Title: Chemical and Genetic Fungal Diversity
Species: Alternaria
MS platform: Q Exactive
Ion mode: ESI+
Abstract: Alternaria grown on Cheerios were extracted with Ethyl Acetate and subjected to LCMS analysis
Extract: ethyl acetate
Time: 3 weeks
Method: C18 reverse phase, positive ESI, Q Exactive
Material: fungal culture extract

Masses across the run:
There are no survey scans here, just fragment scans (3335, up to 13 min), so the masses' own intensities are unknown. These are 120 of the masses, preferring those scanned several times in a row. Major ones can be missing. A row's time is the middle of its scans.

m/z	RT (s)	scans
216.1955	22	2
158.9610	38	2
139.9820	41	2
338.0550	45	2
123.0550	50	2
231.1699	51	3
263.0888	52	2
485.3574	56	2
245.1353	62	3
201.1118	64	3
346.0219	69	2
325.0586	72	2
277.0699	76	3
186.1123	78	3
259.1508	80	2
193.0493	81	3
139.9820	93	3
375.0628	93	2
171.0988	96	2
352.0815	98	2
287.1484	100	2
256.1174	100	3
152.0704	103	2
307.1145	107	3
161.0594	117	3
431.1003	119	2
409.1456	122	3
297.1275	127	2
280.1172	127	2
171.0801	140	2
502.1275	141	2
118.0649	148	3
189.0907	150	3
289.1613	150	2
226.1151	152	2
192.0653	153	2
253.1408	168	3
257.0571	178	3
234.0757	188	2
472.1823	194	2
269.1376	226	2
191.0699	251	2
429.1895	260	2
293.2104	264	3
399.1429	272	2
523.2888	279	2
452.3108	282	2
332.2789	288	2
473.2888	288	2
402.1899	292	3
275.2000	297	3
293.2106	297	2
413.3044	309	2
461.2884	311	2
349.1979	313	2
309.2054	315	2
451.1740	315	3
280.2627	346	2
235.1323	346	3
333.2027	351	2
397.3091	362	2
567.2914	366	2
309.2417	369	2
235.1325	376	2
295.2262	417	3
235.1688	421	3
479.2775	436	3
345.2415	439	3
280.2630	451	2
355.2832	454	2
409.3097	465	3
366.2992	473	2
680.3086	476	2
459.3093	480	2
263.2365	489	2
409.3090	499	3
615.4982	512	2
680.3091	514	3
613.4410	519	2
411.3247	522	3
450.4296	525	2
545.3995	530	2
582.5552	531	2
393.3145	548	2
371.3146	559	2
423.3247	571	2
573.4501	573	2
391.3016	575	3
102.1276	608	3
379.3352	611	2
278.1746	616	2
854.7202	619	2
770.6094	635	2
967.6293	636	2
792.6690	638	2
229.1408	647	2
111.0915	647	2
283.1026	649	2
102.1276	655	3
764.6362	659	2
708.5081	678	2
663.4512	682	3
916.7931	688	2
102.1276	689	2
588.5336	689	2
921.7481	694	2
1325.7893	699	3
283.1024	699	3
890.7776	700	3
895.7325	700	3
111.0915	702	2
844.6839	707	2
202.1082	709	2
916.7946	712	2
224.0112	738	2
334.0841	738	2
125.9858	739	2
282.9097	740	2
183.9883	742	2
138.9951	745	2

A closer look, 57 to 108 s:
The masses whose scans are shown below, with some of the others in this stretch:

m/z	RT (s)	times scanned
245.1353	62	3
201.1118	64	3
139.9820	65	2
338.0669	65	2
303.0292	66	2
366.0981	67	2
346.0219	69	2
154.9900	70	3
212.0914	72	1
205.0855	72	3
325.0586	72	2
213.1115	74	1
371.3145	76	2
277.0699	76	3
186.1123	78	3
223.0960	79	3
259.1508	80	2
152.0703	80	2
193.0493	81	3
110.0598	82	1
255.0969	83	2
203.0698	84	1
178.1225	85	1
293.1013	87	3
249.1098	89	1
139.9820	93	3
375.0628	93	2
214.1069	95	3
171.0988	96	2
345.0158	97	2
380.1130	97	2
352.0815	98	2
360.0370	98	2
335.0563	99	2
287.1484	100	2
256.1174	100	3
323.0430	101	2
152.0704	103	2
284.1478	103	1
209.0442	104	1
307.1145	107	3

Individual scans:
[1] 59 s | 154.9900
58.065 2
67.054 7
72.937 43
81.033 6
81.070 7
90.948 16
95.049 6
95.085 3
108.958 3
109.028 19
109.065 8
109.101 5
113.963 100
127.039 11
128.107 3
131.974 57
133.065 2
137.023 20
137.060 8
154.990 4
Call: Reads as iron adduct ion (FeC4H7N2O+). Confidence 0.93.

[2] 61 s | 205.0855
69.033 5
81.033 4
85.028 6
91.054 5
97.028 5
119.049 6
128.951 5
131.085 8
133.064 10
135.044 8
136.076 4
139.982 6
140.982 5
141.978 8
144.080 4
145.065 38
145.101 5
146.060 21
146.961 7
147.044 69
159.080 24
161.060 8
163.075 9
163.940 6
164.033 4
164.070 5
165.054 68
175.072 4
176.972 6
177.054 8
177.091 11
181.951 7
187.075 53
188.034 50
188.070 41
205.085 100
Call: The ion is C12H13O3+. Confidence 1.00.
Peak formulas, by exact mass: m/z 69.033 C4H5O+; m/z 81.033 C5H5O+; m/z 85.028 C4H5O2+; m/z 91.054 C7H7+; m/z 97.028 C5H5O2+; m/z 119.049 C8H7O+ loss of C4H6O2; m/z 131.085 C10H11+ loss of C2H2O3; m/z 133.064 C9H9O+ loss of C3H4O2; m/z 135.044 C8H7O2+ loss of C4H6O; m/z 145.065 C10H9O+ loss of C2H4O2; m/z 147.044 C9H7O2+ loss of C3H6O; m/z 159.080 C11H11O+ loss of CH2O2; m/z 161.060 C10H9O2+ loss of C2H4O; m/z 163.075 C10H11O2+ loss of C2H2O; m/z 165.054 C9H9O3+ loss of C3H4; m/z 177.054 C10H9O3+ loss of C2H4; m/z 177.091 C11H13O2+ loss of CO; m/z 187.075 C12H11O2+ loss of H2O; m/z 205.085 C12H13O3+ precursor

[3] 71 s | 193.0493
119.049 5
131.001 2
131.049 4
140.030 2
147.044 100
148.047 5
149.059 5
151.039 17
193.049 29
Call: Ion C10H9O4+, likely [M+H]+ of C10H8O4; structure open. Confidence 0.86.
Peak formulas, by exact mass: m/z 119.049 C8H7O+ loss of C2H2O3; m/z 131.049 C9H7O+ loss of CH2O3; m/z 147.044 C9H7O2+ loss of CH2O2; m/z 149.059 C9H9O2+ loss of CO2; m/z 151.039 C8H7O3+ loss of C2H2O; m/z 193.049 C10H9O4+ precursor

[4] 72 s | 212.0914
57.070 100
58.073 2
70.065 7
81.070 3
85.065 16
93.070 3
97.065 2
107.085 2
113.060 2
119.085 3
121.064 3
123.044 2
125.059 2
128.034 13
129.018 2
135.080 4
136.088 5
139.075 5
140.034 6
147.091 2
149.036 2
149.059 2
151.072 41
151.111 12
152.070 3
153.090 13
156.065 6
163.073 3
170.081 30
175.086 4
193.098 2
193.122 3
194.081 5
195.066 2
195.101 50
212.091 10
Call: The ion is C10H14NO4+. Confidence 1.00.
Peak formulas, by exact mass: m/z 57.070 C4H9+; m/z 70.065 C4H8N+; m/z 85.065 C5H9O+; m/z 128.034 C5H6NO3+ loss of C5H8O; m/z 139.075 C8H11O2+ loss of C2H3NO2; m/z 140.034 C6H6NO3+ loss of C4H8O; m/z 153.090 C9H13O2+ loss of CHNO2; m/z 156.065 C7H10NO3+ loss of C3H4O; m/z 170.081 C8H12NO3+ loss of C2H2O; m/z 194.081 C10H12NO3+ loss of H2O; m/z 212.091 C10H14NO4+ precursor

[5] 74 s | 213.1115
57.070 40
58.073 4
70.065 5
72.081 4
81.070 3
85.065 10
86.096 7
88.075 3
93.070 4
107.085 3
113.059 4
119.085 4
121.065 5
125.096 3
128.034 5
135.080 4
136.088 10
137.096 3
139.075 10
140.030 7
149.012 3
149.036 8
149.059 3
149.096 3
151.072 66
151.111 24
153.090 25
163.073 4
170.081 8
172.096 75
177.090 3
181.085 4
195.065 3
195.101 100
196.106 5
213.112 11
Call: Ion C11H17O4+, likely [M+H]+ of C11H16O4; structure open. Confidence 0.98.
Peak formulas, by exact mass: m/z 57.070 C4H9+; m/z 85.065 C5H9O+; m/z 121.065 C8H9O+ loss of C3H8O3; m/z 135.080 C9H11O+ loss of C2H6O3; m/z 136.088 C9H12O+•; m/z 139.075 C8H11O2+ loss of C3H6O2; m/z 151.111 C10H15O+ loss of CH2O3; m/z 153.090 C9H13O2+ loss of C2H4O2; m/z 195.101 C11H15O3+ loss of H2O; m/z 213.112 C11H17O4+ precursor

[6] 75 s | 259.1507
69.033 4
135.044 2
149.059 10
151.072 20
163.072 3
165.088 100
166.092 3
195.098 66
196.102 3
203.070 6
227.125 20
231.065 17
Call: Ion C9H19N6O3+, likely [M+H]+ of C9H18N6O3; structure open. Confidence 0.96. Class: Triazines.
Candidates for C9H18N6O3 [M+H]+, with the chance of each: COCNc1nc(NCOC)nc(NCOC)n1, p=0.45; COCNc1nc(N)nc(N(COC)COC)n1, p=0.24; none of these, p=0.31
Peak formulas, by exact mass: m/z 165.088 C6H9N6+; m/z 195.098 C7H11N6O+; m/z 227.125 C8H15N6O2+ loss of CH4O

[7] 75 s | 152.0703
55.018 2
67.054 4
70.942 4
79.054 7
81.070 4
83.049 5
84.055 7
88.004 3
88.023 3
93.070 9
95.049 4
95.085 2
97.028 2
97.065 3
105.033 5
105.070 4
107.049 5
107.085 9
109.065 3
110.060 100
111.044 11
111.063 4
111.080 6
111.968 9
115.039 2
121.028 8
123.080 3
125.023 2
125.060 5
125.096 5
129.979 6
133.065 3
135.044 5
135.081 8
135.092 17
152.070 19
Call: Ion C8H10NO2+, likely [M+H]+ of C8H9NO2; structure open. Confidence 0.90.
Peak formulas, by exact mass: m/z 67.054 C5H7+ loss of C3H3NO2; m/z 79.054 C6H7+ loss of C2H3NO2; m/z 81.070 C6H9+ loss of C2HNO2; m/z 83.049 C5H7O+ loss of C3H3NO; m/z 93.070 C7H9+ loss of CHNO2; m/z 95.049 C6H7O+ loss of C2H3NO; m/z 105.033 C7H5O+ loss of CH5NO; m/z 107.049 C7H7O+ loss of CH3NO; m/z 110.060 C6H8NO+ loss of C2H2O; m/z 111.044 C6H7O2+ loss of C2H3N; m/z 121.028 C7H5O2+ loss of CH5N; m/z 125.060 C7H9O2+ loss of HCN; m/z 135.044 C8H7O2+ loss of NH3; m/z 152.070 C8H10NO2+ precursor

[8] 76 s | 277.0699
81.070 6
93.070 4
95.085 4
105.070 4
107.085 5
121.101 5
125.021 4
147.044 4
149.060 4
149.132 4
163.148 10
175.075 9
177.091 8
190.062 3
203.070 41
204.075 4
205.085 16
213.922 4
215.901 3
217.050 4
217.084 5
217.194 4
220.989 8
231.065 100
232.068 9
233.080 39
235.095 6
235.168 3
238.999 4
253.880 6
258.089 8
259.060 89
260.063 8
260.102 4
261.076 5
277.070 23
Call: Ion C14H13O6+, likely [M+H]+ of C14H12O6; structure open. Confidence 0.95.
Peak formulas, by exact mass: m/z 81.070 C6H9+; m/z 93.070 C7H9+; m/z 175.075 C11H11O2+; m/z 177.091 C11H13O2+ loss of C3O4; m/z 203.070 C12H11O3+ loss of C2H2O3; m/z 205.085 C12H13O3+ loss of C2O3; m/z 231.065 C13H11O4+ loss of CH2O2; m/z 233.080 C13H13O4+ loss of CO2; m/z 259.060 C14H11O5+ loss of H2O; m/z 277.070 C14H13O6+ precursor

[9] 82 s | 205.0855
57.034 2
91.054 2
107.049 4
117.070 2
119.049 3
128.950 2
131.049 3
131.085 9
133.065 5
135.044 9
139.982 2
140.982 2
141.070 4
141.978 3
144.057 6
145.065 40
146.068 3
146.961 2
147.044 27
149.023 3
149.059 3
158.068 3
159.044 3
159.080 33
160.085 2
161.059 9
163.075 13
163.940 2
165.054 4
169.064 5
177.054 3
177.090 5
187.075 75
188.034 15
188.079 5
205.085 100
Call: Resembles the [M+H-H2O]+ spectrum of 8-hydroxy-3-(4-oxopentyl)-3,4-dihydroisochromen-1-one (CC(=O)CCCC1Cc2cccc(O)c2C(=O)O1, m/z 231.1016); the precursor differs by -C2H2. 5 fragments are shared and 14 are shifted. Ion formula C12H13O3+. The formula is firmer than the structure.
Peak formulas, by exact mass: m/z 57.034 C3H5O+; m/z 107.049 C7H7O+ loss of C5H6O2; m/z 117.070 C9H9+ loss of C3H4O3; m/z 119.049 C8H7O+ loss of C4H6O2; m/z 131.049 C9H7O+ loss of C3H6O2; m/z 131.085 C10H11+ loss of C2H2O3; m/z 133.065 C9H9O+ loss of C3H4O2; m/z 135.044 C8H7O2+ loss of C4H6O; m/z 141.070 C11H9+ loss of CH2O2 + H2O; m/z 145.065 C10H9O+ loss of C2H4O2; m/z 147.044 C9H7O2+ loss of C3H6O; m/z 149.023 C8H5O3+ loss of C4H8; m/z 149.059 C9H9O2+ loss of C3H4O; m/z 159.080 C11H11O+ loss of CH2O2; m/z 161.059 C10H9O2+ loss of C2H4O; m/z 163.075 C10H11O2+ loss of C2H2O; m/z 169.064 C12H9O+ loss of 2 H2O; m/z 187.075 C12H11O2+ loss of H2O; m/z 205.085 C12H13O3+ precursor

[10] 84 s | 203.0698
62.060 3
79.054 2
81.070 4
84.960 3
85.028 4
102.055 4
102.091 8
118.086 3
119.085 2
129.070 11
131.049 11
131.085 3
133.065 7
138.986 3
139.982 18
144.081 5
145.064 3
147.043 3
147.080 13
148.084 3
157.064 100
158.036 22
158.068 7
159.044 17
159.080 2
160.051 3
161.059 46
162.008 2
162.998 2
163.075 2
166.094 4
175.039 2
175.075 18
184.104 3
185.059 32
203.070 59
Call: The ion is C12H11O3+. Confidence 1.00.
Peak formulas, by exact mass: m/z 129.070 C10H9+ loss of C2H2O3; m/z 131.049 C9H7O+ loss of C3H4O2; m/z 133.065 C9H9O+ loss of C3H2O2; m/z 147.080 C10H11O+ loss of C2O2; m/z 157.064 C11H9O+ loss of CH2O2; m/z 158.036 C10H6O2+•; m/z 159.044 C10H7O2+ loss of C2H4O; m/z 161.059 C10H9O2+ loss of C2H2O; m/z 175.075 C11H11O2+ loss of CO; m/z 185.059 C12H9O2+ loss of H2O; m/z 203.070 C12H11O3+ precursor

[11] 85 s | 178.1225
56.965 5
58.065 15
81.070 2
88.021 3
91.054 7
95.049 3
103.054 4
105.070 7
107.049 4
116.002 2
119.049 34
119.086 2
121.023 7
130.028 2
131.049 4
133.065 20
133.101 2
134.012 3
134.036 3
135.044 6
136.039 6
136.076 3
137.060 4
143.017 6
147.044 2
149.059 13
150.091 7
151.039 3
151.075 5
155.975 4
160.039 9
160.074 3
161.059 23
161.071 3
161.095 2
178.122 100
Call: The ion is C11H16NO+. Confidence 0.96.
Candidates for C11H16NO [M]+, with the chance of each: (2-formylphenyl)methyl-trimethylazanium, C[N+](C)(C)Cc1ccccc1C=O, p=0.25; trimethyl(phenacyl)azanium, C[N+](C)(C)CC(=O)c1ccccc1, p=0.04; (3-formylphenyl)methyl-trimethylazanium, C[N+](C)(C)Cc1cccc(C=O)c1, p=0.03; none of these, p=0.68
Peak formulas, by exact mass: m/z 58.065 C3H8N+; m/z 81.070 C6H9+ loss of C5H7NO; m/z 91.054 C7H7+ loss of C4H9NO; m/z 95.049 C6H7O+ loss of C5H9N; m/z 103.054 C8H7+ loss of C3H9NO; m/z 105.070 C8H9+ loss of C3H7NO; m/z 107.049 C7H7O+ loss of C4H9N; m/z 119.049 C8H7O+ loss of C3H9N; m/z 119.086 C9H11+ loss of C2H5NO; m/z 133.065 C9H9O+ loss of C2H7N; m/z 133.101 C10H13+ loss of CH3NO; m/z 136.076 C8H10NO+ loss of C3H6; m/z 150.091 C9H12NO+ loss of C2H4; m/z 161.095 C11H13O+ loss of NH3; m/z 178.122 C11H16NO+ precursor

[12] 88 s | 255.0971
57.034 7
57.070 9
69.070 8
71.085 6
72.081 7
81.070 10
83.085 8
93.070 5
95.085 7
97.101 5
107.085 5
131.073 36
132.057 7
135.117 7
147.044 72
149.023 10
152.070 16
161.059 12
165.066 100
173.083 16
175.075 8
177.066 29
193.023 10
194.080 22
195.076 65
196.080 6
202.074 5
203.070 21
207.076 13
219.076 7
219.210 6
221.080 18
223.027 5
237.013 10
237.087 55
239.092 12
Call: The ion is C11H15N2O5+. Confidence 1.00. Class: Benzene and substituted derivatives.
Peak formulas, by exact mass: m/z 57.034 C3H5O+; m/z 57.070 C4H9+; m/z 69.070 C5H9+; m/z 71.085 C5H11+; m/z 72.081 C4H10N+; m/z 81.070 C6H9+; m/z 83.085 C6H11+; m/z 93.070 C7H9+; m/z 95.085 C7H11+; m/z 97.101 C7H13+; m/z 107.085 C8H11+; m/z 131.073 C9H9N+•; m/z 135.117 C10H15+; m/z 147.044 C9H7O2+; m/z 149.023 C8H5O3+; m/z 152.070 C8H10NO2+; m/z 161.059 C10H9O2+ loss of CH6N2O3; m/z 165.066 C8H9N2O2+ loss of C3H6O3; m/z 177.066 C9H9N2O2+ loss of C2H6O3; m/z 193.023 C8H5N2O4+; m/z 194.080 C10H12NO3+ loss of CH3NO2; m/z 195.076 C9H11N2O3+ loss of C2H4O2; m/z 207.076 C10H11N2O3+ loss of CH4O2; m/z 219.076 C11H11N2O3+ loss of 2 H2O; m/z 237.087 C11H13N2O4+ loss of H2O

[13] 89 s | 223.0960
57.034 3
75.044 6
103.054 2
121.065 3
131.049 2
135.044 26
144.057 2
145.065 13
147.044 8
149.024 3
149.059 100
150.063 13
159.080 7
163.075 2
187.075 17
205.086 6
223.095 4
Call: The ion is C12H15O4+. Confidence 1.00.
Peak formulas, by exact mass: m/z 75.044 C3H7O2+; m/z 135.044 C8H7O2+ loss of C4H8O2; m/z 145.065 C10H9O+ loss of C2H6O3; m/z 147.044 C9H7O2+ loss of C3H8O2; m/z 149.059 C9H9O2+ loss of C3H6O2; m/z 159.080 C11H11O+ loss of CH2O2 + H2O; m/z 187.075 C12H11O2+ loss of 2 H2O; m/z 205.086 C12H13O3+ loss of H2O; m/z 223.095 C12H15O4+ precursor

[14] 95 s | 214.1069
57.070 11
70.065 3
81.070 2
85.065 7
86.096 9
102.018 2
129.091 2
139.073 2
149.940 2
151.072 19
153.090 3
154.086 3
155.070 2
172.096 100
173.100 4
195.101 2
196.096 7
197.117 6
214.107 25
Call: The ion is C10H16NO4+. Confidence 1.00.
Peak formulas, by exact mass: m/z 57.070 C4H9+; m/z 85.065 C5H9O+; m/z 86.096 C5H12N+; m/z 172.096 C8H14NO3+ loss of C2H2O; m/z 196.096 C10H14NO3+ loss of H2O; m/z 214.107 C10H16NO4+ precursor

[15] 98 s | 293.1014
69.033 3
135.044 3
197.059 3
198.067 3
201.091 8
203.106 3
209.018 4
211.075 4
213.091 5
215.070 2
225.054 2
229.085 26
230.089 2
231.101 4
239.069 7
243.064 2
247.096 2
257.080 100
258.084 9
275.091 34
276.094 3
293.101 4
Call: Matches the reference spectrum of Altenuene. Formula C15H16O6, ion [M+H]+, structure CC12CC(O)C(O)C=C1c1cc(OC)cc(O)c1C(=O)O2.
Peak formulas, by exact mass: m/z 69.033 C4H5O+; m/z 197.059 C13H9O2+; m/z 201.091 C13H13O2+ loss of C2H4O4; m/z 203.106 C13H15O2+ loss of C2H2O4; m/z 211.075 C14H11O2+; m/z 213.091 C14H13O2+ loss of CH4O4; m/z 215.070 C13H11O3+ loss of C2H6O3; m/z 225.054 C14H9O3+; m/z 229.085 C14H13O3+ loss of CH2O2 + H2O; m/z 231.101 C14H15O3+ loss of CH2O3; m/z 239.069 C15H11O3+ loss of 3 H2O; m/z 257.080 C15H13O4+ loss of 2 H2O; m/z 275.091 C15H15O5+ loss of H2O; m/z 293.101 C15H17O6+ precursor

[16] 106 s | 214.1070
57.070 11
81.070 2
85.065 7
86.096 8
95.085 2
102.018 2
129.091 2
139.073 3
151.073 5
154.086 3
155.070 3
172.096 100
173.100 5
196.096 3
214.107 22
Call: The ion is C10H16NO4+. Confidence 1.00.
Peak formulas, by exact mass: m/z 57.070 C4H9+; m/z 85.065 C5H9O+; m/z 86.096 C5H12N+; m/z 172.096 C8H14NO3+ loss of C2H2O; m/z 214.107 C10H16NO4+ precursor

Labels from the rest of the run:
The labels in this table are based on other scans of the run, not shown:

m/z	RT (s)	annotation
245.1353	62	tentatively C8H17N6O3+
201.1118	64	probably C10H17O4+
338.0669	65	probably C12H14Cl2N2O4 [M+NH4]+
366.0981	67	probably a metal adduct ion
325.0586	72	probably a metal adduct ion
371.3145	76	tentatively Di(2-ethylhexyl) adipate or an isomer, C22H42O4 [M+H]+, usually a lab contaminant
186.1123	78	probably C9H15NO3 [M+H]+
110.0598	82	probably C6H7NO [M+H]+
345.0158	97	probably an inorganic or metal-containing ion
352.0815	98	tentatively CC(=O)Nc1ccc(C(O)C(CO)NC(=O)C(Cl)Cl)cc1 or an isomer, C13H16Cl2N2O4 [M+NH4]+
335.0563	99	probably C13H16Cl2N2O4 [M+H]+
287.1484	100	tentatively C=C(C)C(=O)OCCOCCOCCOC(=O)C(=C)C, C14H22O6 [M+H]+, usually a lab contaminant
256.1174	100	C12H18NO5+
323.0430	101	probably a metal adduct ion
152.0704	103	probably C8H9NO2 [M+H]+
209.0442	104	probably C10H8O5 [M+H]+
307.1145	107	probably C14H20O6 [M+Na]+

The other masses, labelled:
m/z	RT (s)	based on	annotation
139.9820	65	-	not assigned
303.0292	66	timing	probably [M+H-H2O]+ of the molecule that gives 338.0669 (C12H14Cl2N2O4)
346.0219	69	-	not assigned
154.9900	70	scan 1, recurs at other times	probably an iron adduct ion (perhaps background, or a peak's tail)
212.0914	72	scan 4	C10H14NO4+
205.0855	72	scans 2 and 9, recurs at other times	C12H13O3+ (perhaps background, or a peak's tail)
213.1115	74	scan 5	probably C11H16O4 [M+H]+
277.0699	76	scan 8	probably C14H12O6 [M+H]+
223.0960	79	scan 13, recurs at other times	C12H15O4+ (perhaps background, or a peak's tail)
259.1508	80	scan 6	probably C9H18N6O3 [M+H]+
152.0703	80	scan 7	probably C8H9NO2 [M+H]+
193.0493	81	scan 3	probably C10H8O4 [M+H]+
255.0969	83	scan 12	C11H15N2O5+
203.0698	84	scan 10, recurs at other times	C12H11O3+ (perhaps background, or a peak's tail)
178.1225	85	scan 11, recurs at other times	C11H16NO+ (perhaps background, or a peak's tail)
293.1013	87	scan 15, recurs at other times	putatively Altenuene, C15H16O6 [M+H]+ (perhaps background, or a peak's tail)
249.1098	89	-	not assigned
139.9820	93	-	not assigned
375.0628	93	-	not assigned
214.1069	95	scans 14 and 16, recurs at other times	C10H16NO4+ (perhaps background, or a peak's tail)
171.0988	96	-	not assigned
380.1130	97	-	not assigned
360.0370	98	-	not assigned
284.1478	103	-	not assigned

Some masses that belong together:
- At 65 s, 2 masses probably come from one molecule, C12H14Cl2N2O4: 338.0669 [M+NH4]+ and 303.0292 [M+H-H2O]+.